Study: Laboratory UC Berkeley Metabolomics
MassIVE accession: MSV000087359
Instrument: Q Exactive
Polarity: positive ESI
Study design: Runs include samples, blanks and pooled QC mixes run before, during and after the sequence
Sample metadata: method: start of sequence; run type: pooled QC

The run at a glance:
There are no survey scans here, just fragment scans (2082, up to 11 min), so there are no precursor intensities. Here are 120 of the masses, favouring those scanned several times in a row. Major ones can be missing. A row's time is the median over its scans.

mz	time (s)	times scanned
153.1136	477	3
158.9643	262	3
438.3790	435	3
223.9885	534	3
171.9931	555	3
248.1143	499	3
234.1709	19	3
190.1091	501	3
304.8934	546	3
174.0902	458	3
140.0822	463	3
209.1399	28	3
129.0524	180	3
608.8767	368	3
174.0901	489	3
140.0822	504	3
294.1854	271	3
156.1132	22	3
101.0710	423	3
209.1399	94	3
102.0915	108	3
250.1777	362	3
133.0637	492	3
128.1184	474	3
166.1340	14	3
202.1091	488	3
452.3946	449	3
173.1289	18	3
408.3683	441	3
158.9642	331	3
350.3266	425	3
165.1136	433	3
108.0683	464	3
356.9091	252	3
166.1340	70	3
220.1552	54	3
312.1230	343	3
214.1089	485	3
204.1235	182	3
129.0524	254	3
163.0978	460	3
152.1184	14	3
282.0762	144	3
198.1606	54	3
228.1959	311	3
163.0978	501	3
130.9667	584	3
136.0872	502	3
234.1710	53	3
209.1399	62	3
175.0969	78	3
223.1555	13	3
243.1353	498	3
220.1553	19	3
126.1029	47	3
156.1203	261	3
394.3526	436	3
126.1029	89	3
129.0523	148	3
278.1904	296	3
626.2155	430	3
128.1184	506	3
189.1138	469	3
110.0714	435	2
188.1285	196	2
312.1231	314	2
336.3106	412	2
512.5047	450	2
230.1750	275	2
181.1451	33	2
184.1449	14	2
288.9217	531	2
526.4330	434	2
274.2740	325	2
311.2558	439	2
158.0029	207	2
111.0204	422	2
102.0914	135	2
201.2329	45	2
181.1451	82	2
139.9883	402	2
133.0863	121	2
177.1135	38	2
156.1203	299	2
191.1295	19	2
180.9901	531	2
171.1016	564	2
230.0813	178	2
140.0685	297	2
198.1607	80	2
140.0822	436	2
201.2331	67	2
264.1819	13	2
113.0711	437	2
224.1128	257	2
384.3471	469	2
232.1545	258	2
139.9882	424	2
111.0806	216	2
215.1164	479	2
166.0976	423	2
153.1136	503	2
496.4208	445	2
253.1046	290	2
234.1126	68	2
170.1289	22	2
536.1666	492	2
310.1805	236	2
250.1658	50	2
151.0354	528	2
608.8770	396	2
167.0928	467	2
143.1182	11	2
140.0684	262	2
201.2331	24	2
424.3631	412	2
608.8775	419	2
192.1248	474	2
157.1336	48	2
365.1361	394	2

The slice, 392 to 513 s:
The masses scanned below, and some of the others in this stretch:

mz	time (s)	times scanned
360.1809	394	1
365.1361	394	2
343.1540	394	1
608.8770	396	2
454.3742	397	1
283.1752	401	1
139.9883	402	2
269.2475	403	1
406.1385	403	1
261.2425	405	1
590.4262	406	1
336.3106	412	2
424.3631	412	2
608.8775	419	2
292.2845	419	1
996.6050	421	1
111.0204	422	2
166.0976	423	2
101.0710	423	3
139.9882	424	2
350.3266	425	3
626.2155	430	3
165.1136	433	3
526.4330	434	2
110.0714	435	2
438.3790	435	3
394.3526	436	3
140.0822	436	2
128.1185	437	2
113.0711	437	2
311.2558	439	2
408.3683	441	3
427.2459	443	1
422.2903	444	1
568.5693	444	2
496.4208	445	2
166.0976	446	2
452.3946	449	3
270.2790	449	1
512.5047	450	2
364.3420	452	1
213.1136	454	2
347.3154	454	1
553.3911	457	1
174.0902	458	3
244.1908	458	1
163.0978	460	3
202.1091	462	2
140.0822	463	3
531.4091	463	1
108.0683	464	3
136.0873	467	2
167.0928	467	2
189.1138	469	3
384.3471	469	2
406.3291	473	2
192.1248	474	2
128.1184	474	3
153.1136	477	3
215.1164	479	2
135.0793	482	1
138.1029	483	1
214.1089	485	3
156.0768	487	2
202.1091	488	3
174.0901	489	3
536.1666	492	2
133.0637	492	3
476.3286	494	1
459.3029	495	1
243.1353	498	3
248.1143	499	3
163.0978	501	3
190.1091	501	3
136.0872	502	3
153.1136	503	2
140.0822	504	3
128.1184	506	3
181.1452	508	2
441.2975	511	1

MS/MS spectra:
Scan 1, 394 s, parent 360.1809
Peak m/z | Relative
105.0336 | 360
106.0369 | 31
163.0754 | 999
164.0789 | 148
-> Tentatively Di(propylene glycol) dibenzoate, CC(COCC(C)OC(=O)c1ccccc1)OC(=O)c1ccccc1 (C20H22O5, [M+NH4]+). Estimated probability 0.63. Class: Benzene and substituted derivatives.
Ranked candidates for C20H22O5 [M+NH4]+: 0.63 Di(propylene glycol) dibenzoate, CC(COCC(C)OC(=O)c1ccccc1)OC(=O)c1ccccc1 | 0.14 2-(2-benzoyloxypropoxy)propyl benzoate, CC(COC(=O)c1ccccc1)OCC(C)OC(=O)c1ccccc1 | 0.06 2-(1-benzoyloxypropan-2-yloxy)propyl benzoate, CC(COC(=O)c1ccccc1)OC(C)COC(=O)c1ccccc1 | 0.04 3-(3-benzoyloxypropoxy)propyl benzoate, O=C(OCCCOCCCOC(=O)c1ccccc1)c1ccccc1 | 0.13 something else
Annotated peaks: 163.0754: C10H11O2+ | 105.0336: C7H5O+

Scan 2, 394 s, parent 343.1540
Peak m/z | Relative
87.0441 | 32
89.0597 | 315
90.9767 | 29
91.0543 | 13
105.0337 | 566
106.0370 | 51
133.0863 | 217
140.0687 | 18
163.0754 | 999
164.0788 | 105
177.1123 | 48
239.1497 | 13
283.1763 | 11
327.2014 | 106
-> Comes out with scan 1, and the two masses fit one molecule, C20H22O5, as [M+NH4]+ there and [M+H]+ here. So this ion is probably C20H23O5+.
Annotated peaks: 163.0754: C10H11O2+ | 105.0337: C7H5O+

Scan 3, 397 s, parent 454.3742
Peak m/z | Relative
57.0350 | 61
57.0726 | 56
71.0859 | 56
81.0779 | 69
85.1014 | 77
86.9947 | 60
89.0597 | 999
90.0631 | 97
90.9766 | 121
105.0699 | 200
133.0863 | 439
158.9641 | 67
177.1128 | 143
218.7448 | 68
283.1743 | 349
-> Tentatively CCCCCCCCCCCOCCOCCOCCOCCOCCOCCO or a related isomer (C23H48O7, [M+NH4]+). Estimated probability 0.60. Class: Organooxygen compounds.
Annotated peaks: 177.1128: C8H17O4+ | 133.0863: C6H13O3+ | 105.0699: C8H9+ | 89.0597: C4H9O2+ | 85.1014: C6H13+ | 71.0859: C5H11+

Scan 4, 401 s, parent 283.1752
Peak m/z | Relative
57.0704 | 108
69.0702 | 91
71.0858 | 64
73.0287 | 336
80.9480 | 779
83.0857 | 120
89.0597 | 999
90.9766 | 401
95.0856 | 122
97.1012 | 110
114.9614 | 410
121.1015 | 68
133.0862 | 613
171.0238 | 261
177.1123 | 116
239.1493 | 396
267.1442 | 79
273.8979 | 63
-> [M+H]+ of C12H26O7; probably Hexaethylene glycol, OCCOCCOCCOCCOCCOCCO or a near isomer. Estimated probability 0.72. Class: Organooxygen compounds.
Ranked candidates for C12H26O7 [M+H]+: 0.43 Hexaethylene glycol, OCCOCCOCCOCCOCCOCCO | 0.57 something else
Annotated peaks: 267.1442: C11H23O7+ (CH4 lost) | 239.1493: C10H23O6+ (C2H4O lost) | 177.1123: C8H17O4+ | 133.0862: C6H13O3+ | 121.1015: C9H13+ | 97.1012: C7H13+ | 95.0856: C7H11+ | 89.0597: C4H9O2+ | 83.0857: C6H11+ | 73.0287: C3H5O2+ | 71.0858: C5H11+ | 69.0702: C5H9+ | 57.0704: C4H9+

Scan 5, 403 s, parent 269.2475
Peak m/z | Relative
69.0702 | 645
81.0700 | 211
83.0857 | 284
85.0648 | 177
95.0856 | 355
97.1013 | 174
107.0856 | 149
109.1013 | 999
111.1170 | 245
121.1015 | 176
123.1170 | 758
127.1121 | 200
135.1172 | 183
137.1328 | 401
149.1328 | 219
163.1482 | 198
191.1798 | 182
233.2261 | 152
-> C17H33O2+; most likely C17H32O2 as [M+H]+. No structure assigned. Estimated probability 0.86.
Ranked candidates for C17H32O2 [M+H]+: 0.16 CC(O)CC1C(C)(O)CCC2C(C)(C)CCCC21C | 0.84 something else
Annotated peaks: 233.2261: C17H29+ (2 H2O lost) | 191.1798: C14H23+ | 137.1328: C10H17+ | 135.1172: C10H15+ | 127.1121: C8H15O+ | 123.1170: C9H15+ | 121.1015: C9H13+ | 111.1170: C8H15+ | 109.1013: C8H13+ | 107.0856: C8H11+ | 97.1013: C7H13+ | 95.0856: C7H11+ | 85.0648: C5H9O+ | 83.0857: C6H11+ | 81.0700: C6H9+ | 69.0702: C5H9+

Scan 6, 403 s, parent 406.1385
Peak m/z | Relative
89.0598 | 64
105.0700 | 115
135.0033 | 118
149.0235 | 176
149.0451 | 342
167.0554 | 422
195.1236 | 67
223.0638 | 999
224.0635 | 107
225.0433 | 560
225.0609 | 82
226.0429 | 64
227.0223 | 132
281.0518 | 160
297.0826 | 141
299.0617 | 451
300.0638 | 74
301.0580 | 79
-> Low-mass fragments fit 105.0700 C8H9+, 89.0598 C4H9O2+. Formula: undetermined. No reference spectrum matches.

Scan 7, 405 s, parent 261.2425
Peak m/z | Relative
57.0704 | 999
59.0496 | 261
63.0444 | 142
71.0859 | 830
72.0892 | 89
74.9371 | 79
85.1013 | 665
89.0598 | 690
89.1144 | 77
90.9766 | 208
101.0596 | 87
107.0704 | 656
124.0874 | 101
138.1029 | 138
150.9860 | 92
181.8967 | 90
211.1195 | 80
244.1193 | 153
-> [M+H]+ of C15H32O3; probably 2-(2-undecoxyethoxy)ethanol, CCCCCCCCCCCOCCOCCO or a near isomer. Estimated probability 0.71. Class: Organooxygen compounds.
Annotated peaks: 107.0704: C4H11O3+ | 101.0596: C5H9O2+ | 85.1013: C6H13+ | 71.0859: C5H11+ | 63.0444: C2H7O2+ | 59.0496: C3H7O+ | 57.0704: C4H9+

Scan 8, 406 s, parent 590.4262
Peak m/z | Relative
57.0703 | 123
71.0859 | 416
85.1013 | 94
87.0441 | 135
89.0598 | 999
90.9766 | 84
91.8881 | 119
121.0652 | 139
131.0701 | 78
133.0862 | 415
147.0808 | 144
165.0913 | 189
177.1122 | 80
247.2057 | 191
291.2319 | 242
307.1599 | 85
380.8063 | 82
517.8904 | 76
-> Tentatively CCCCCCCCCc1ccc(OCCOCCOCCOCCOCCOCCOCCOCCO)cc1 or a related isomer (C31H56O9, [M+NH4]+). Estimated probability 0.52. Class: Phenol ethers.
Ranked candidates for C31H56O9 [M+NH4]+: 0.42 CCCCCCCCCc1ccc(OCCOCCOCCOCCOCCOCCOCCOCCO)cc1 | 0.07 CCCCCCC(C)(C)c1ccc(OCCOCCOCCOCCOCCOCCOCCOCCO)cc1 | 0.03 CCC(C)CCC(CC)c1ccc(OCCOCCOCCOCCOCCOCCOCCOCCO)cc1 | 0.48 something else
Annotated peaks: 291.2319: C19H31O2+ | 247.2057: C17H27O+ | 165.0913: C10H13O2+ | 147.0808: C10H11O+ | 131.0701: C6H11O3+ | 121.0652: C8H9O+ | 87.0441: C4H7O2+ | 85.1013: C6H13+ | 71.0859: C5H11+ | 57.0703: C4H9+

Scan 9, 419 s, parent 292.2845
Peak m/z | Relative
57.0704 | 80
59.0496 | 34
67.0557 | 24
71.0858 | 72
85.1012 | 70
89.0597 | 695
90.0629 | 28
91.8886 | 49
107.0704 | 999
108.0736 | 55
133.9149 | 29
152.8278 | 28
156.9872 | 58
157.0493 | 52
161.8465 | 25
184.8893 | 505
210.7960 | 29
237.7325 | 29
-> Tentatively 2-(2-dodecoxyethoxy)ethanol, CCCCCCCCCCCCOCCOCCO or a related isomer (C16H34O3, [M+NH4]+). Estimated probability 0.69. Class: Organooxygen compounds.
Annotated peaks: 107.0704: C4H11O3+ | 85.1012: C6H13+ | 71.0858: C5H11+ | 57.0704: C4H9+

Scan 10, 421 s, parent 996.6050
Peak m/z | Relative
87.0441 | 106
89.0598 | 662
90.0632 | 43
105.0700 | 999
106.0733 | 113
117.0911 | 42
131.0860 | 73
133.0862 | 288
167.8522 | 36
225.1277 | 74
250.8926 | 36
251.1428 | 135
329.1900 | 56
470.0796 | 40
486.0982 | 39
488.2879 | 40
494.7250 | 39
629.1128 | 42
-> Low-mass fragments fit 133.0862 C6H13O3+, 131.0860 C10H11+, 105.0700 C8H9+, 89.0598 C4H9O2+, 87.0441 C4H7O2+. Often a marker: 133.0862 (polyethylene glycol unit), 89.0598 (polyethylene glycol unit); isomers are possible. Formula: undetermined. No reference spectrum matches.

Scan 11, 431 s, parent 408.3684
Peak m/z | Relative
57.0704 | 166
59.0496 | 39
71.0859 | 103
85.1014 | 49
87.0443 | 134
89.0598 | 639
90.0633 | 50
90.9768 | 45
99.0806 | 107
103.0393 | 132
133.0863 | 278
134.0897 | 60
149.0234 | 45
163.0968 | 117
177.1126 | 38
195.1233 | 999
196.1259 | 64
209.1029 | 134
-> Tentatively 2-[2-[2-(2-tetradecoxyethoxy)ethoxy]ethoxy]ethanol, CCCCCCCCCCCCCCOCCOCCOCCOCCO or a related isomer (C22H46O5, [M+NH4]+). Estimated probability 0.52.
Ranked candidates for C22H46O5 [M+NH4]+: 0.38 2-[2-[2-(2-tetradecoxyethoxy)ethoxy]ethoxy]ethanol, CCCCCCCCCCCCCCOCCOCCOCCOCCO | 0.62 something else
Annotated peaks: 195.1233: C8H19O5+ | 163.0968: C7H15O4+ | 103.0393: C4H7O3+ | 99.0806: C6H11O+ | 87.0443: C4H7O2+ | 85.1014: C6H13+ | 71.0859: C5H11+ | 57.0704: C4H9+

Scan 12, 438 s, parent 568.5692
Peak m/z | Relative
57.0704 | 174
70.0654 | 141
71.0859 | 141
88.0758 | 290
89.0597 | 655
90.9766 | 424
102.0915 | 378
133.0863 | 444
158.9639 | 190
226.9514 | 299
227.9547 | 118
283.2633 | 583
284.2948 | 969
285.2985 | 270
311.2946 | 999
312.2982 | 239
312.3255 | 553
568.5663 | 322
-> Ion formula C36H74NO3+; adduct and structure open. Estimated probability 0.99.
Annotated peaks: 568.5663: precursor | 312.3255: C20H42NO+ | 311.2946: C20H39O2+ | 284.2948: C18H38NO+ | 283.2633: C18H35O2+ | 71.0859: C5H11+ | 57.0704: C4H9+

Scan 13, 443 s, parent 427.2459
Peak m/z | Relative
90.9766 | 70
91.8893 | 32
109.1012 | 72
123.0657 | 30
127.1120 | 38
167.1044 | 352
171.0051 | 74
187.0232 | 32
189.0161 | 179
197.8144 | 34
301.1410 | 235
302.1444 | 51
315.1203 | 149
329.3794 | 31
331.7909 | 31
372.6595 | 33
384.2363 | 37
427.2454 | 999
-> C24H36NaO5+; most likely C24H36O5 as [M+Na]+. No structure assigned. Estimated probability 0.94. Class: Benzene and substituted derivatives.
Ranked candidates for C24H36O5 [M+Na]+: 0.08 CCCCC(CC)COC(=O)c1ccccc1C(=O)OCC(CC)CCC(C)=O (in silico) | 0.05 2-O-octanoyl 1-O-octyl benzene-1,2-dicarboxylate, CCCCCCCCOC(=O)c1ccccc1C(=O)OC(=O)CCCCCCC | 0.87 something else
Annotated peaks: 427.2454: precursor | 315.1203: C16H20NaO5+ | 301.1410: C16H22NaO4+ | 189.0161: C8H6NaO4+ | 167.1044: C8H16NaO2+ | 127.1120: C8H15O+ | 123.0657: C4H11O4+ | 109.1012: C8H13+

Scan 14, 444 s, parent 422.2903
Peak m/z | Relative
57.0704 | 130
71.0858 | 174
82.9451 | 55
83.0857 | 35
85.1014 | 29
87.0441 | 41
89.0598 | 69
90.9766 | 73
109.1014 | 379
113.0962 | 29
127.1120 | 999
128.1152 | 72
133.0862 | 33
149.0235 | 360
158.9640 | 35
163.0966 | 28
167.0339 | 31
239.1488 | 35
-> Elutes with scan 13, and together they fit one molecule, C24H36O5, as [M+Na]+ there and [M+NH4]+ here. That would make the ion C24H40NO5+.
Ranked candidates for C24H36O5 [M+NH4]+: 0.11 CCCCC(CC)COC(=O)c1ccccc1C(=O)OCC(CC)CCC(C)=O (in silico) | 0.89 something else
Annotated peaks: 149.0235: C8H5O3+ | 127.1120: C8H15O+ | 109.1014: C8H13+ | 87.0441: C4H7O2+ | 71.0858: C5H11+ | 57.0704: C4H9+

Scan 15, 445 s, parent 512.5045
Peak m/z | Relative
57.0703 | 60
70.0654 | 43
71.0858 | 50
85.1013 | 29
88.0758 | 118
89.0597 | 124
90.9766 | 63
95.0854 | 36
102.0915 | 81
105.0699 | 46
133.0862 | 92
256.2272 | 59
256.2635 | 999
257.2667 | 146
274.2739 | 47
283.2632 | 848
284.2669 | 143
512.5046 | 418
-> Ion formula C32H66NO3+; adduct and structure open. Estimated probability 0.94.
Annotated peaks: 512.5046: precursor | 283.2632: C18H35O2+ | 274.2739: C16H36NO2+ | 256.2635: C16H34NO+ | 256.2272: C15H30NO2+ | 105.0699: C8H9+ | 102.0915: C5H12NO+ | 88.0758: C4H10NO+ | 71.0858: C5H11+ | 70.0654: C4H8N+ | 57.0703: C4H9+

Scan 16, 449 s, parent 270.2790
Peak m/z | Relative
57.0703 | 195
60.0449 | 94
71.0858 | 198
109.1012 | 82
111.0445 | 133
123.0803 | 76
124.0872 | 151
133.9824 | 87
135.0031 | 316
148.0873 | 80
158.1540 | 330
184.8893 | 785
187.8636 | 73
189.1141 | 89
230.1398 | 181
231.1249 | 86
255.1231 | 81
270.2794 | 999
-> Tentative composition C17H36NO+.

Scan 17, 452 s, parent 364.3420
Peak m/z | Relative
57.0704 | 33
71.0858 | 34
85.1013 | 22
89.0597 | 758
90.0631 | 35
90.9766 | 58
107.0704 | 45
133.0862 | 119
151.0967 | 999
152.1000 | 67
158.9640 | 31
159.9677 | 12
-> Tentatively 2-[2-(2-tetradecoxyethoxy)ethoxy]ethanol, CCCCCCCCCCCCCCOCCOCCOCCO or a related isomer (C20H42O4, [M+NH4]+). Estimated probability 0.52. Class: Organooxygen compounds.
Annotated peaks: 151.0967: C6H15O4+ | 107.0704: C4H11O3+

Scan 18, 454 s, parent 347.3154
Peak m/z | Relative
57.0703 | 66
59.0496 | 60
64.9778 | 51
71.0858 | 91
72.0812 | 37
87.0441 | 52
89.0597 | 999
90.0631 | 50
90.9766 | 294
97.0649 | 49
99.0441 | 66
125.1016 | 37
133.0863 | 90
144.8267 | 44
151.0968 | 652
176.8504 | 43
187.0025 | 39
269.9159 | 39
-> Comes out with scan 17, and the two masses fit one molecule, C20H42O4, as [M+NH4]+ there and [M+H]+ here. [M+H]+ of C20H42O4; probably 2-[2-(2-tetradecoxyethoxy)ethoxy]ethanol, CCCCCCCCCCCCCCOCCOCCOCCO or a near isomer. Estimated probability 0.72. Class: Organooxygen compounds.
Annotated peaks: 151.0968: C6H15O4+ | 99.0441: C5H7O2+ | 97.0649: C6H9O+ | 87.0441: C4H7O2+ | 71.0858: C5H11+ | 59.0496: C3H7O+ | 57.0703: C4H9+

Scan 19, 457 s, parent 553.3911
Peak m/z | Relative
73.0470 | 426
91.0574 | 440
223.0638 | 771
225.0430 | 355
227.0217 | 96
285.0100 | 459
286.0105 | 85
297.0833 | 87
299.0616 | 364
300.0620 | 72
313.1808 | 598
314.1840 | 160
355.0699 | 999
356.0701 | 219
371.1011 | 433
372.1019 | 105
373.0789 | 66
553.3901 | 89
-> Likely siloxane background ion. Estimated probability 0.95.

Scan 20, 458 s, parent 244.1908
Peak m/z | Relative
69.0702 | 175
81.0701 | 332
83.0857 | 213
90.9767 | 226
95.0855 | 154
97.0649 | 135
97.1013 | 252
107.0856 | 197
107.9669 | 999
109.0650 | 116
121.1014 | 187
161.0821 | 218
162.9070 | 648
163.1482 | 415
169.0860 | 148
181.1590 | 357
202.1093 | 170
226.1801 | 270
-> C13H26NO3+; most likely C13H25NO3 as [M+H]+. No structure assigned. Estimated probability 0.80.
Annotated peaks: 226.1801: C13H24NO2+ (H2O lost) | 181.1590: C12H21O+ (CH5NO2 lost) | 163.1482: C12H19+ | 121.1014: C9H13+ | 109.0650: C7H9O+ | 107.0856: C8H11+ | 97.1013: C7H13+ | 97.0649: C6H9O+ | 95.0855: C7H11+ | 83.0857: C6H11+ | 81.0701: C6H9+ | 69.0702: C5H9+

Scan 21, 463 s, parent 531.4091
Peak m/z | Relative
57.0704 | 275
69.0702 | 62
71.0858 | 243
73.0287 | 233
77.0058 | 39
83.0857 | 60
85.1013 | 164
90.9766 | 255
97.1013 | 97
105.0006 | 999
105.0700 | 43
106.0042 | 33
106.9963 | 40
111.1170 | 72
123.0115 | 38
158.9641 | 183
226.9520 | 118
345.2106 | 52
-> [M+H]+ of C30H58O5S; probably CCCCCCCCCCCCOC(=O)CCSCCC(=O)OCCCCCCC(O)CCCCC or a near isomer. Estimated probability 0.84. Class: Carboxylic acids and derivatives.
Annotated peaks: 345.2106: C18H33O4S+ | 111.1170: C8H15+ | 105.0700: C8H9+ | 105.0006: C3H5O2S+ | 97.1013: C7H13+ | 85.1013: C6H13+ | 83.0857: C6H11+ | 73.0287: C3H5O2+ | 71.0858: C5H11+ | 69.0702: C5H9+ | 57.0704: C4H9+

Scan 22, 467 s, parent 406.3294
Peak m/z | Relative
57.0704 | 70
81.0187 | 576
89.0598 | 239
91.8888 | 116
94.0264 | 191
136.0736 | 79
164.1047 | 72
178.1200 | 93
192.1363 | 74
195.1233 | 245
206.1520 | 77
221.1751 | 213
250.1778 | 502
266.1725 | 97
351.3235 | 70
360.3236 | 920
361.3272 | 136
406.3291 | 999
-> C23H45NNaO3+; most likely C23H45NO3 as [M+Na]+. No structure assigned. This ion alone may not settle the call. Estimated probability 0.91.
Annotated peaks: 406.3291: precursor | 360.3236: C22H43NNaO+ (CH2O2 lost) | 351.3235: C21H44NaO2+ (C2HNO lost) | 266.1725: C13H25NNaO3+ | 250.1778: C13H25NNaO2+ | 206.1520: C11H21NNaO+ | 192.1363: C10H19NNaO+ | 178.1200: C9H17NNaO+ | 164.1047: C8H15NNaO+ | 136.0736: C6H11NNaO+ | 94.0264: C3H5NNaO+ | 57.0704: C4H9+

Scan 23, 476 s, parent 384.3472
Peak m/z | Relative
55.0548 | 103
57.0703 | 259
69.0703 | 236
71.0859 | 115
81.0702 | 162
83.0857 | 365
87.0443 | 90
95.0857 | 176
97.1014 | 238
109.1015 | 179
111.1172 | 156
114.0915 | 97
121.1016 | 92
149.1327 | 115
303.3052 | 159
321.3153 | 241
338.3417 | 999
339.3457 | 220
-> Elutes with scan 22, and together they fit one molecule, C23H45NO3, as [M+Na]+ there and [M+H]+ here. That would make the ion C23H46NO3+.
Ranked candidates for C23H45NO3 [M+H]+: 0.14 23-amino-23-oxotricosanoic acid, NC(=O)CCCCCCCCCCCCCCCCCCCCCC(=O)O | 0.86 something else
Annotated peaks: 338.3417: C22H44NO+ (CH2O2 lost) | 321.3153: C22H41O+ (CH5NO2 lost) | 303.3052: C22H39+ | 149.1327: C11H17+ | 121.1016: C9H13+ | 114.0915: C6H12NO+ | 111.1172: C8H15+ | 109.1015: C8H13+ | 97.1014: C7H13+ | 95.0857: C7H11+ | 87.0443: C4H7O2+ | 83.0857: C6H11+ | 81.0702: C6H9+ | 71.0859: C5H11+ | 69.0703: C5H9+ | 57.0703: C4H9+ | 55.0548: C4H7+

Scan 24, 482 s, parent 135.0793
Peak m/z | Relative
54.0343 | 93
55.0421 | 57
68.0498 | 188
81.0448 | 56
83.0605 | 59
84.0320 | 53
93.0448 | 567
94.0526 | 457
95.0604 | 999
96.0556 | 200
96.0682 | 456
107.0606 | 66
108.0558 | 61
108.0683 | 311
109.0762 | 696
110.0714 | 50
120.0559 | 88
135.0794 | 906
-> Neutral losses: HCN to 108.0683. Low-mass fragments fit 120.0559 C6H6N3+, 108.0558 C5H6N3+, 107.0606 C6H7N2+, 96.0556 C4H6N3+, 95.0604 C5H7N2+, 93.0448 C5H5N2+, 81.0448 C4H5N2+, 68.0498 C4H6N+. Formula: undetermined. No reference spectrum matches.

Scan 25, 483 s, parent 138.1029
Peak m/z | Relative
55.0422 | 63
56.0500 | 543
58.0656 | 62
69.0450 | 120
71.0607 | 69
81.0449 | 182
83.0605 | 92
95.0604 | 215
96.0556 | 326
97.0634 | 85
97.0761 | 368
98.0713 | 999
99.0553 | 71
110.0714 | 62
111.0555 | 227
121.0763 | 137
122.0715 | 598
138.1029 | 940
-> Ion formula C7H12N3+; adduct and structure open. Estimated probability 0.96.
Annotated peaks: 138.1029: precursor | 122.0715: C6H8N3+ (CH4 lost) | 121.0763: C7H9N2+ (NH3 lost) | 110.0714: C5H8N3+ (C2H4 lost) | 98.0713: C4H8N3+ (C3H4 lost) | 97.0761: C5H9N2+ (C2H3N lost) | 96.0556: C4H6N3+ (C3H6 lost) | 95.0604: C5H7N2+ (C2H5N lost) | 83.0605: C4H7N2+ (C3H5N lost) | 81.0449: C4H5N2+ (C3H7N lost) | 71.0607: C3H7N2+ (C4H5N lost) | 69.0450: C3H5N2+ (C4H7N lost) | 58.0656: C3H8N+ (C4H4N2 lost) | 56.0500: C3H6N+ (C4H6N2 lost)

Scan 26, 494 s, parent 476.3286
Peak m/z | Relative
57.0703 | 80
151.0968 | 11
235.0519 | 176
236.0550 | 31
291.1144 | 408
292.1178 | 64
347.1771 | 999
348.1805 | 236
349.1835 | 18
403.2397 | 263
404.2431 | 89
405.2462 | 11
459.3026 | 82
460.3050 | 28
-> Tentatively bis(2,4-ditert-butylphenyl) hydrogen phosphite, CC(C)(C)c1ccc(OP(O)Oc2ccc(C(C)(C)C)cc2C(C)(C)C)c(C(C)(C)C)c1 (C28H43O3P, [M+NH4]+). Estimated probability 0.59. Class: Benzene and substituted derivatives.
Ranked candidates for C28H43O3P [M+NH4]+: 0.59 bis(2,4-ditert-butylphenyl) hydrogen phosphite, CC(C)(C)c1ccc(OP(O)Oc2ccc(C(C)(C)C)cc2C(C)(C)C)c(C(C)(C)C)c1 | 0.41 something else
Annotated peaks: 459.3026: C28H44O3P+ (NH3 lost) | 403.2397: C24H36O3P+ (C4H11N lost) | 347.1771: C20H28O3P+ | 291.1144: C16H20O3P+ | 235.0519: C12H12O3P+ | 57.0703: C4H9+

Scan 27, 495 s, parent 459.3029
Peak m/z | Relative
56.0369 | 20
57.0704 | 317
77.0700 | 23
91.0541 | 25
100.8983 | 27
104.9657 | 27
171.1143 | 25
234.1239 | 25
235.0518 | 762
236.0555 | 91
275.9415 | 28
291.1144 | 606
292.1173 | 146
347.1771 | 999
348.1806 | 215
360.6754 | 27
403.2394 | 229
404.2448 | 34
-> Comes out with scan 26, and the two masses fit one molecule, C28H43O3P, as [M+NH4]+ there and [M+H]+ here. That would make the ion C28H44O3P+.
Ranked candidates for C28H43O3P [M+H]+: 0.49 bis(2,4-ditert-butylphenyl) hydrogen phosphite, CC(C)(C)c1ccc(OP(O)Oc2ccc(C(C)(C)C)cc2C(C)(C)C)c(C(C)(C)C)c1 | 0.03 bis(3,5-ditert-butylphenyl) hydrogen phosphite, CC(C)(C)c1cc(OP(O)Oc2cc(C(C)(C)C)cc(C(C)(C)C)c2)cc(C(C)(C)C)c1 | 0.03 bis(3,4-ditert-butylphenyl) hydrogen phosphite, CC(C)(C)c1ccc(OP(O)Oc2ccc(C(C)(C)C)c(C(C)(C)C)c2)cc1C(C)(C)C | 0.45 something else
Annotated peaks: 403.2394: C24H36O3P+ (C4H8 lost) | 347.1771: C20H28O3P+ | 291.1144: C16H20O3P+ | 235.0518: C12H12O3P+ | 57.0704: C4H9+

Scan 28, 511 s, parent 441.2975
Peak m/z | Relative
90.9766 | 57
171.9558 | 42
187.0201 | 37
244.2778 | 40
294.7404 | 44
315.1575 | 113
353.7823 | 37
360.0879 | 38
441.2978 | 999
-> Tentatively Diisononyl phthalate, CC(C)CCCCCCOC(=O)c1ccccc1C(=O)OCCCCCCC(C)C or a related isomer (C26H42O4, [M+Na]+).

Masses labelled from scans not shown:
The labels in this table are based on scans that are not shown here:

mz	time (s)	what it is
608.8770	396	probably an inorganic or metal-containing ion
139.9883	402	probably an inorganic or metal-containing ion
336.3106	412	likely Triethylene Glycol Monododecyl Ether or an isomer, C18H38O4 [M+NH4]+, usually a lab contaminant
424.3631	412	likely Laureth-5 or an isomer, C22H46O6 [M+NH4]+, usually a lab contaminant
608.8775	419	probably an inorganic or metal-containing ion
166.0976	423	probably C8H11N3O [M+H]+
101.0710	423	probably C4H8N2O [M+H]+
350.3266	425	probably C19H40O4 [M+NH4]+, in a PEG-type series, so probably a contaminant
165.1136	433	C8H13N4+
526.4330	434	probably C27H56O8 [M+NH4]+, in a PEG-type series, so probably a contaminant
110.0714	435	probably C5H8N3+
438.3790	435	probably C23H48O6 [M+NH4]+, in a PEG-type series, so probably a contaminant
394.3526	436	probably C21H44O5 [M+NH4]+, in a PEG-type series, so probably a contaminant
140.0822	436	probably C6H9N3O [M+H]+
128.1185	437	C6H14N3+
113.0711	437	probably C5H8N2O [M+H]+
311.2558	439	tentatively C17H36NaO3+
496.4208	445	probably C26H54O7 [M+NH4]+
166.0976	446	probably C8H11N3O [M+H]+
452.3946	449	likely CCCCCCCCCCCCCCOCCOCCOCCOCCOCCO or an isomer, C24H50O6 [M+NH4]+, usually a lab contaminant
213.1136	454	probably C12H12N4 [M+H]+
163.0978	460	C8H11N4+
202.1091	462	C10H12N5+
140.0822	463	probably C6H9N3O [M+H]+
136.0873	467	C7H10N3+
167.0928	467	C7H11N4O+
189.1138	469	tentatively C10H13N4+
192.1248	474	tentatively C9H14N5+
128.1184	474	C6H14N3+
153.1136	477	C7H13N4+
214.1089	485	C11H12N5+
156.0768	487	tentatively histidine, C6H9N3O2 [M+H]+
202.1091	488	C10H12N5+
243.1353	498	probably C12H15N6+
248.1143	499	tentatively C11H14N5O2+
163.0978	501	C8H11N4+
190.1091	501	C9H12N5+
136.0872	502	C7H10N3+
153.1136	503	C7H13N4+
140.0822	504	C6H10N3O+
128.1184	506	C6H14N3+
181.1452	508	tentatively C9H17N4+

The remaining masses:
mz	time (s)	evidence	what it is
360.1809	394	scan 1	tentatively Di(propylene glycol) dibenzoate, C20H22O5 [M+NH4]+, usually a lab contaminant
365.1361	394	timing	probably [M+Na]+ of the molecule that gives 360.1809 (tentatively Di(propylene glycol) dibenzoate), usually a lab contaminant
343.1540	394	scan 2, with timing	probably [M+H]+ of the molecule that gives 360.1809 (tentatively Di(propylene glycol) dibenzoate), usually a lab contaminant
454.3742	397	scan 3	tentatively CCCCCCCCCCCOCCOCCOCCOCCOCCOCCO or an isomer, C23H48O7 [M+NH4]+, usually a lab contaminant
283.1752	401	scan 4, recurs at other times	likely Hexaethylene glycol or an isomer, C12H26O7 [M+H]+, usually a lab contaminant (perhaps background, or a peak's tail)
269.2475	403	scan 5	probably C17H32O2 [M+H]+
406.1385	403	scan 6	unlabelled
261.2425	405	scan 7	likely 2-(2-undecoxyethoxy)ethanol or an isomer, C15H32O3 [M+H]+, usually a lab contaminant
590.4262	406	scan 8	tentatively CCCCCCCCCc1ccc(OCCOCCOCCOCCOCCOCCOCCOCCO)cc1 or an isomer, C31H56O9 [M+NH4]+, usually a lab contaminant
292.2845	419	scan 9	tentatively 2-(2-dodecoxyethoxy)ethanol or an isomer, C16H34O3 [M+NH4]+, usually a lab contaminant
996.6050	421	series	likely an ethoxylated polymer, one of a series with steps of C2H4O
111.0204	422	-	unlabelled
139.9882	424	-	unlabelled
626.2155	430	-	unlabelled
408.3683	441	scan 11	tentatively 2-[2-[2-(2-tetradecoxyethoxy)ethoxy]ethoxy]ethanol or an isomer, C22H46O5 [M+NH4]+, usually a lab contaminant
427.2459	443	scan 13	probably C24H36O5 [M+Na]+
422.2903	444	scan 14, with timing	probably [M+NH4]+ of the molecule that gives 427.2459 (C24H36O5)
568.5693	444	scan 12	C36H74NO3+
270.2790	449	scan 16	tentatively C17H36NO+
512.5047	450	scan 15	C32H66NO3+
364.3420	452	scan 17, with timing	probably [M+NH4]+ of the molecule that gives 347.3154 (likely 2-[2-(2-tetradecoxyethoxy)ethoxy]ethanol or an isomer), usually a lab contaminant
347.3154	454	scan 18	likely 2-[2-(2-tetradecoxyethoxy)ethoxy]ethanol or an isomer, C20H42O4 [M+H]+, usually a lab contaminant
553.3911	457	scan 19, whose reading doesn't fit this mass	unlabelled
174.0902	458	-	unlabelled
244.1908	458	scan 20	probably C13H25NO3 [M+H]+
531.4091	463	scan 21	likely CCCCCCCCCCCCOC(=O)CCSCCC(=O)OCCCCCCC(O)CCCCC or an isomer, C30H58O5S [M+H]+, usually a lab contaminant
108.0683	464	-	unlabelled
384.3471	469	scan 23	probably C23H45NO3 [M+H]+
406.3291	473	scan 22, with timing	probably [M+Na]+ of the molecule that gives 384.3471 (C23H45NO3)
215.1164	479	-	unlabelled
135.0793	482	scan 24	unlabelled
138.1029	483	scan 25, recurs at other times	C7H12N3+ (perhaps background, or a peak's tail)
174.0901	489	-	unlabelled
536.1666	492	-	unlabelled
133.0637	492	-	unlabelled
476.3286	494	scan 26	tentatively bis(2,4-ditert-butylphenyl) hydrogen phosphite, C28H43O3P [M+NH4]+, usually a lab contaminant
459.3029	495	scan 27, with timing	probably [M+H]+ of the molecule that gives 476.3286 (C28H43O3P), usually a lab contaminant
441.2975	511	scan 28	tentatively Diisononyl phthalate or an isomer, C26H42O4 [M+Na]+, usually a lab contaminant

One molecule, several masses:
- At 394 s, 3 masses probably come from one molecule, tentatively Di(propylene glycol) dibenzoate (C20H22O5), usually a lab contaminant: 360.1809 [M+NH4]+, 343.1540 [M+H]+ and 365.1361 [M+Na]+.
- At 443 s, 2 masses probably come from one molecule, C24H36O5: 427.2459 [M+Na]+ and 422.2903 [M+NH4]+.
- At 454 s, 2 masses probably come from one molecule, likely 2-[2-(2-tetradecoxyethoxy)ethoxy]ethanol or an isomer (C20H42O4), usually a lab contaminant: 347.3154 [M+H]+ and 364.3420 [M+NH4]+.
- At 469 s, 2 masses probably come from one molecule, C23H45NO3: 384.3471 [M+H]+ and 406.3291 [M+Na]+.
- At 494 s, 2 masses probably come from one molecule, tentatively bis(2,4-ditert-butylphenyl) hydrogen phosphite (C28H43O3P), usually a lab contaminant: 476.3286 [M+NH4]+ and 459.3029 [M+H]+.